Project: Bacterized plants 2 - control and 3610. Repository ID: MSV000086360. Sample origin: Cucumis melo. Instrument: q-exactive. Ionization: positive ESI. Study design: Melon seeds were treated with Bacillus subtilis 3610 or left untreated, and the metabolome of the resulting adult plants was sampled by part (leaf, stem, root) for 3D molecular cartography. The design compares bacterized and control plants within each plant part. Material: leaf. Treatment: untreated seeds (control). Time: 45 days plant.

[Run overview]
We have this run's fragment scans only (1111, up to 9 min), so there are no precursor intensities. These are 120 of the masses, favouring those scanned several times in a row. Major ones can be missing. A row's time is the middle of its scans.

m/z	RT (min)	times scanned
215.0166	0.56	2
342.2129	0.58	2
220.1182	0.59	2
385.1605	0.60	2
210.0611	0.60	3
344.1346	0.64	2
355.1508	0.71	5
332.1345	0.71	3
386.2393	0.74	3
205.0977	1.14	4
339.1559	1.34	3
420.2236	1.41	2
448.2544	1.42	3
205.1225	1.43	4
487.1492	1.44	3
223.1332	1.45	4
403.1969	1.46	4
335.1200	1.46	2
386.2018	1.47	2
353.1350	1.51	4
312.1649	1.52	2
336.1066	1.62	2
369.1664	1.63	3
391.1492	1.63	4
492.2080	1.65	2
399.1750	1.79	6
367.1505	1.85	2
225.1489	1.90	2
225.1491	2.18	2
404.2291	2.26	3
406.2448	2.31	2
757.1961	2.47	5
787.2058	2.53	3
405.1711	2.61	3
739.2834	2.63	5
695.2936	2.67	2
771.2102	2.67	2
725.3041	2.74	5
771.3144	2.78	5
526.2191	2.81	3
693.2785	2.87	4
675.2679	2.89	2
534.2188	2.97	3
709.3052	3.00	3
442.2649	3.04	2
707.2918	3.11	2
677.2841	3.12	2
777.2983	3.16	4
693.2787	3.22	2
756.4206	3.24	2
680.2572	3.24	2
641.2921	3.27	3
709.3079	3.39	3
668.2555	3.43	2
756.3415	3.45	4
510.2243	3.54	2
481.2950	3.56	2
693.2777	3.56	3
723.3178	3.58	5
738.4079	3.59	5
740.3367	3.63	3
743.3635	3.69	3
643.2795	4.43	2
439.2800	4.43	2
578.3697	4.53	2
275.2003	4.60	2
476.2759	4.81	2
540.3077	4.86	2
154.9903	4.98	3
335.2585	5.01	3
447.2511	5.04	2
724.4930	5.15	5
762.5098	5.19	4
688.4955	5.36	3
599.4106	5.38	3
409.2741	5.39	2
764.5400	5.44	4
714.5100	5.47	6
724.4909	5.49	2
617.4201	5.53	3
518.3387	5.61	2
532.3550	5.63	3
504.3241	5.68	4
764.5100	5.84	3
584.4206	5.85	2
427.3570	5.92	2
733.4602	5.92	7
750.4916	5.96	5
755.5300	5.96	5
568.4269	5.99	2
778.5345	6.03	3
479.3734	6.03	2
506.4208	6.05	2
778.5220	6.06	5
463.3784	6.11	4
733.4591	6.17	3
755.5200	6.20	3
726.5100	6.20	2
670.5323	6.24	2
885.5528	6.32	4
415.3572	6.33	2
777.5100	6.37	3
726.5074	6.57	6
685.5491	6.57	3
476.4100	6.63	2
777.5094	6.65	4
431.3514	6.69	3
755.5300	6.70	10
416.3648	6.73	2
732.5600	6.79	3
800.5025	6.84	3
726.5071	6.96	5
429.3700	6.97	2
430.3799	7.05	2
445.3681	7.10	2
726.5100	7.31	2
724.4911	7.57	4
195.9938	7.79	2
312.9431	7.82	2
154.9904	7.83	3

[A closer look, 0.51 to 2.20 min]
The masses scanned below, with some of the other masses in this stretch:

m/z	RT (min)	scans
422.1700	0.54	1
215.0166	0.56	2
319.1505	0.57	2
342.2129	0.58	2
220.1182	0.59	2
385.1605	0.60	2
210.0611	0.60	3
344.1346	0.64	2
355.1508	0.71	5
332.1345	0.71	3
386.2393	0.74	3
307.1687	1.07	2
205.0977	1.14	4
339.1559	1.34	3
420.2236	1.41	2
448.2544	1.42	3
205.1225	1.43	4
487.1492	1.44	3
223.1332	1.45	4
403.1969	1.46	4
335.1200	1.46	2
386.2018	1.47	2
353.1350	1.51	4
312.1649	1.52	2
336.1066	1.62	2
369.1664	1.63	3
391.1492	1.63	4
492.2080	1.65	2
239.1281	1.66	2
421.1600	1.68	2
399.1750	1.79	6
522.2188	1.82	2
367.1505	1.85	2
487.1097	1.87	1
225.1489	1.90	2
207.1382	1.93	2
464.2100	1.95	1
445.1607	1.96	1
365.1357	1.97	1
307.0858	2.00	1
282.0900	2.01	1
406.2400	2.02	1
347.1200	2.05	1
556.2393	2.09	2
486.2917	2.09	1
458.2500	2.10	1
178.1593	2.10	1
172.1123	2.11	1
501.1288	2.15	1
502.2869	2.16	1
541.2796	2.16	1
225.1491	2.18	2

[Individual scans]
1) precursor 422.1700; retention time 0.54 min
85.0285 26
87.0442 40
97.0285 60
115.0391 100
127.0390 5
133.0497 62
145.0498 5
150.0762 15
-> By mass alone: 150.0762 C5H12NO4+, 133.0497 C5H9O4+, 127.0390 C6H7O3+, 115.0391 C5H7O3+, 97.0285 C5H5O2+, 87.0442 C4H7O2+, 85.0285 C4H5O2+. No confident formula. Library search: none.

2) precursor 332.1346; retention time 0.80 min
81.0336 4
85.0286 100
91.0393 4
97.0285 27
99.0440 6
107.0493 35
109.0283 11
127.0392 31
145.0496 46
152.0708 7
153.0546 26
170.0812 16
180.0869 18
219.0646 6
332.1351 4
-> Tentatively O=C(O)Cc1ccc(OC2OC(CO)C(O)C(O)C2O)cc1 or a related isomer (C14H18O8, [M+NH4]+). (p = 0.51). Likely class: Organooxygen compounds.
Peaks:
  81.0336 = C5H5O+
  85.0286 = C4H5O2+
  91.0393 = C3H7O3+
  97.0285 = C5H5O2+
  99.0440 = C5H7O2+
  107.0493 = C7H7O+
  109.0283 = C6H5O2+
  127.0392 = C6H7O3+
  145.0496 = C6H9O4+
  152.0708 = C8H10NO2+
  153.0546 = C8H9O3+
  170.0812 = C8H12NO3+
  180.0869 = C6H14NO5+
  219.0646 = C12H11O4+
  332.1351 = C14H22NO8+ (precursor)
Ranked candidates for C14H18O8 [M+NH4]+:
  O=C(O)Cc1ccc(OC2OC(CO)C(O)C(O)C2O)cc1, p=0.25
  O=C(Cc1ccc(O)cc1)OC1OC(CO)C(O)C(O)C1O (in silico), p=0.05
  2-Hydroxyphenylacetic acid O-b-glucoside, O=C(O)Cc1ccccc1OC1OC(CO)C(O)C(O)C1O, p=0.04
  Mandelic acid O-Glucopyranoside, O=C(O)C(OC1OC(CO)C(O)C(O)C1O)c1ccccc1, p=0.04
  none of these, p=0.62

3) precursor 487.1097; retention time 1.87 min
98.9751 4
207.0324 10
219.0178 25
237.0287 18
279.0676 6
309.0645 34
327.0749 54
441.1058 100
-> Likely metal adduct ion. (p = 0.55)

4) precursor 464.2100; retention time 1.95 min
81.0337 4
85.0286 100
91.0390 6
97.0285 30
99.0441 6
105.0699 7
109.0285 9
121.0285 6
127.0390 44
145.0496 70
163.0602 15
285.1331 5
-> Best ion formula, uncertain: C18H35NNaO11+. Another ion of the same compound would help confirm this. (p = 0.60).
Peaks:
  81.0337 = C5H5O+
  85.0286 = C4H5O2+
  91.0390 = C3H7O3+
  97.0285 = C5H5O2+
  99.0441 = C5H7O2+
  105.0699 = C8H9+
  109.0285 = C6H5O2+
  121.0285 = C7H5O2+
  127.0390 = C6H7O3+
  145.0496 = C6H9O4+
  163.0602 = C6H11O5+

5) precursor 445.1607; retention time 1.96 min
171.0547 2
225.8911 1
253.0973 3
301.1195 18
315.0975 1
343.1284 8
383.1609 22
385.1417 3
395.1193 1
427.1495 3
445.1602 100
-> Likely metal adduct ion. (p = 0.72)

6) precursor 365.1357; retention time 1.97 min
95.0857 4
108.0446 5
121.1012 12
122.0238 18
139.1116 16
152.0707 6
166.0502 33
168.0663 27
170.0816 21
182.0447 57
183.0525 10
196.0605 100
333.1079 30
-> By mass alone: 170.0816 C8H12NO3+, 168.0663 C8H10NO3+, 152.0707 C8H10NO2+, 139.1116 C9H15O+, 121.1012 C9H13+. Formula candidates: C17H21N2O7+, score 0.39. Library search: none.

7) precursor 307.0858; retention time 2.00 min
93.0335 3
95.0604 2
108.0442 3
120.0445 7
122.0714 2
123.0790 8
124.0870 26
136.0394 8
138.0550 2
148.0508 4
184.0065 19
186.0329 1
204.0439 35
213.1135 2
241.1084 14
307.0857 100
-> Likely Cc1cc(C)nc(NS(=O)(=O)c2ccc(NC=O)cc2)n1 (C13H14N4O3S, [M+H]+). (p = 0.73). Likely class: Benzene and substituted derivatives.
Peaks:
  93.0335 = C6H5O+
  95.0604 = C5H7N2+
  108.0442 = C6H6NO+
  120.0445 = C7H6NO+
  122.0714 = C6H8N3+
  123.0790 = C6H9N3+•
  124.0870 = C6H10N3+
  136.0394 = C7H6NO2+
  138.0550 = C7H8NO2+
  148.0508 = C7H6N3O+
  184.0065 = C7H6NO3S+
  186.0329 = C6H8N3O2S+
  204.0439 = C6H10N3O3S+
  213.1135 = C12H13N4+ loss of CH2O3S
  241.1084 = C13H13N4O+ loss of H2O2S
  307.0857 = C13H15N4O3S+ (precursor)
Ranked candidates for C13H14N4O3S [M+H]+:
  Cc1cc(C)nc(NS(=O)(=O)c2ccc(NC=O)cc2)n1, p=0.73
  none of these, p=0.27

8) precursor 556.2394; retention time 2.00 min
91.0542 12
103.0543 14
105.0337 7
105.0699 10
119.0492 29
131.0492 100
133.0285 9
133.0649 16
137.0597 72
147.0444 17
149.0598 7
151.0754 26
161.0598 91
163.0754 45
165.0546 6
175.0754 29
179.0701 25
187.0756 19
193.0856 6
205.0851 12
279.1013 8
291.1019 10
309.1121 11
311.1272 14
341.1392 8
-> Tentatively COc1cc(C(OC2OC(CO)C(O)C(O)C2O)C(CO)Oc2ccc(C=CCO)cc2OC)ccc1O or a related isomer (C26H34O12, [M+NH4]+). (p = 0.53).
Peaks:
  91.0542 = C7H7+
  103.0543 = C8H7+
  105.0337 = C7H5O+
  105.0699 = C8H9+
  119.0492 = C8H7O+
  131.0492 = C9H7O+
  133.0285 = C8H5O2+
  133.0649 = C9H9O+
  137.0597 = C8H9O2+
  147.0444 = C9H7O2+
  149.0598 = C9H9O2+
  151.0754 = C9H11O2+
  161.0598 = C10H9O2+
  163.0754 = C10H11O2+
  165.0546 = C9H9O3+
  175.0754 = C11H11O2+
  179.0701 = C10H11O3+
  187.0756 = C12H11O2+
  193.0856 = C11H13O3+
  205.0851 = C12H13O3+
  279.1013 = C18H15O3+
  291.1019 = C19H15O3+

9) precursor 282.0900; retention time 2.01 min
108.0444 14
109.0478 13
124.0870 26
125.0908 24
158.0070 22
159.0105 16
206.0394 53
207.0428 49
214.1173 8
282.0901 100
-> By mass alone: 124.0870 C6H10N3+, 108.0444 C6H6NO+. No confident formula. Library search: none.

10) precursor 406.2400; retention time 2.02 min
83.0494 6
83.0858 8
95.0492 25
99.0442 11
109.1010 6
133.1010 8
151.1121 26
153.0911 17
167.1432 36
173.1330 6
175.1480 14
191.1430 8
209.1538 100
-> By mass alone: 173.1330 C13H17+, 167.1432 C11H19O+, 151.1121 C10H15O+, 133.1010 C10H13+, 109.1010 C8H13+, 99.0442 C5H7O2+, 95.0492 C6H7O+, 83.0858 C6H11+, 83.0494 C5H7O+. Formula candidates: C23H36NO3S+, score 0.15. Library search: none.

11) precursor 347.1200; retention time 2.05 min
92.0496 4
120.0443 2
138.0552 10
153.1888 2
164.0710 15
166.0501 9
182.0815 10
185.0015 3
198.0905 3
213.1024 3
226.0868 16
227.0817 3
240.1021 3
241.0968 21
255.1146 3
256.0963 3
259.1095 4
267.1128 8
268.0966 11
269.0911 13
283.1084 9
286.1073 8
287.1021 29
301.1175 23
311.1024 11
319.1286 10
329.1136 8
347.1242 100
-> By mass alone: 138.0552 C7H8NO2+, 92.0496 C6H6N+. No confident formula. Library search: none.

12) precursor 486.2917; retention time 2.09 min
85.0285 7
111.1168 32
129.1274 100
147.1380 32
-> Likely formula C21H40O11 ([M+NH4]+, ion C21H44NO11+). (p = 0.88).
Peaks:
  85.0285 = C4H5O2+
  111.1168 = C8H15+
  129.1274 = C8H17O+
  147.1380 = C8H19O2+

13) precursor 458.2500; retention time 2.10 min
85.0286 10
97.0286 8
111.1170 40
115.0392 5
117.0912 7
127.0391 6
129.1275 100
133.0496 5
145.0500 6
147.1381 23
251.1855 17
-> By mass alone: 147.1381 C8H19O2+, 129.1275 C8H17O+, 127.0391 C6H7O3+, 117.0912 C6H13O2+, 111.1170 C8H15+, 97.0286 C5H5O2+, 85.0286 C4H5O2+. No confident formula. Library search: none.

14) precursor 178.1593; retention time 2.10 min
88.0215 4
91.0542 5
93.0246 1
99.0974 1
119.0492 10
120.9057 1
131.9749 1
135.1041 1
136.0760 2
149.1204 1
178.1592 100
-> By mass alone: 91.0542 C7H7+. No confident formula. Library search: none.

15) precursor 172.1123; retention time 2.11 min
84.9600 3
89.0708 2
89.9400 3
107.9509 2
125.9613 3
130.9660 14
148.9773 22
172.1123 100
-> Likely inorganic or metal-containing ion. (p = 0.80)

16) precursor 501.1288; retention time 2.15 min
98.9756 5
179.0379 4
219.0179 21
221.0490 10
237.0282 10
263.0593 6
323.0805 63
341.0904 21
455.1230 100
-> Mass differences fit CH2O2 to 455.1230. Formula candidates: C19H25N4O10S+, score 0.31. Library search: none.

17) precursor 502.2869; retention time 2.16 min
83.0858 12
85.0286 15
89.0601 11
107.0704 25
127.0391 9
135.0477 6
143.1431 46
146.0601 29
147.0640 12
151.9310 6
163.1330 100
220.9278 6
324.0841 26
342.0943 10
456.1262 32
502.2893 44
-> By mass alone: 163.1330 C8H19O3+, 143.1431 C9H19O+, 127.0391 C6H7O3+, 107.0704 C4H11O3+, 89.0601 C4H9O2+, 85.0286 C4H5O2+, 83.0858 C6H11+. No confident formula. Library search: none.

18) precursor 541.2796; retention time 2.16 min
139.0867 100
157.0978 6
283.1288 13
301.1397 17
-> By mass alone: 157.0978 C7H13N2O2+, 139.0867 C7H11N2O+. No confident formula. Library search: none.

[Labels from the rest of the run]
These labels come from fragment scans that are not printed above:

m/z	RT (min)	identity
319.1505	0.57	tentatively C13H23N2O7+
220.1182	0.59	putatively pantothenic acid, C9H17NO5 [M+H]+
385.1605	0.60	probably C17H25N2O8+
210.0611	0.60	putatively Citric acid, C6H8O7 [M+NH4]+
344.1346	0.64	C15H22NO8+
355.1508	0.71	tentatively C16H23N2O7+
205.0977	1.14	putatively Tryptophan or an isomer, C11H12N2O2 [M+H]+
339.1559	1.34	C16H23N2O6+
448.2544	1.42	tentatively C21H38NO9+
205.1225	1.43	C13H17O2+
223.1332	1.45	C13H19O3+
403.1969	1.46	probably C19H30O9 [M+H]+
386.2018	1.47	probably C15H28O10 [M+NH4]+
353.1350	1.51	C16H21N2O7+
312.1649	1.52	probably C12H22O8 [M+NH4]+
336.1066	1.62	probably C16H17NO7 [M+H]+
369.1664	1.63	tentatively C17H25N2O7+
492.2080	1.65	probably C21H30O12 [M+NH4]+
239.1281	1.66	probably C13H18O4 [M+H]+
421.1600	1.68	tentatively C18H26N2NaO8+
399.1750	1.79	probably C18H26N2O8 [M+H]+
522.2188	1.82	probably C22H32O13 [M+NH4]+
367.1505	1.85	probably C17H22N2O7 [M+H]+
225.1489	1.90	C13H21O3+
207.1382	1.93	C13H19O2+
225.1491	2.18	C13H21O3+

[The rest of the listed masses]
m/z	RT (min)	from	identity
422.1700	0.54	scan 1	not assigned
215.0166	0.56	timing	probably [M+Na]+ of the molecule that gives 210.0611 (putatively Citric acid)
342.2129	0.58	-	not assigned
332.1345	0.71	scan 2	tentatively O=C(O)Cc1ccc(OC2OC(CO)C(O)C(O)C2O)cc1 or an isomer, C14H18O8 [M+NH4]+
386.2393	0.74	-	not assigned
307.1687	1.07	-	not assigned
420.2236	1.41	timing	probably [M+NH4]+ of the molecule that gives 403.1969 (C19H30O9)
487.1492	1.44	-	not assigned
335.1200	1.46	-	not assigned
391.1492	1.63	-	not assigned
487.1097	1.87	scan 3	probably a metal adduct ion
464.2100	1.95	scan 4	tentatively C18H35NNaO11+
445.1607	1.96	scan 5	probably a metal adduct ion
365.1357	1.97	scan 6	not assigned
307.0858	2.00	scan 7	likely Cc1cc(C)nc(NS(=O)(=O)c2ccc(NC=O)cc2)n1, C13H14N4O3S [M+H]+
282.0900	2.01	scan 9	not assigned
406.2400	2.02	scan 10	not assigned
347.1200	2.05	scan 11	not assigned
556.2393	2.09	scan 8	tentatively COc1cc(C(OC2OC(CO)C(O)C(O)C2O)C(CO)Oc2ccc(C=CCO)cc2OC)ccc1O or an isomer, C26H34O12 [M+NH4]+
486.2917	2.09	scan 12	probably C21H40O11 [M+NH4]+
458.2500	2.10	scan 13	not assigned
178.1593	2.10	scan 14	not assigned
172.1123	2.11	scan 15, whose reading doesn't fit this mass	not assigned
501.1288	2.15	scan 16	not assigned
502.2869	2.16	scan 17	not assigned
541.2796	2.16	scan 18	not assigned

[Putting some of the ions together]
- At 0.60 min, 2 masses probably come from one molecule, putatively Citric acid (C6H8O7): 210.0611 [M+NH4]+ and 215.0166 [M+Na]+.
- At 1.46 min, 2 masses probably come from one molecule, C19H30O9: 403.1969 [M+H]+ and 420.2236 [M+NH4]+.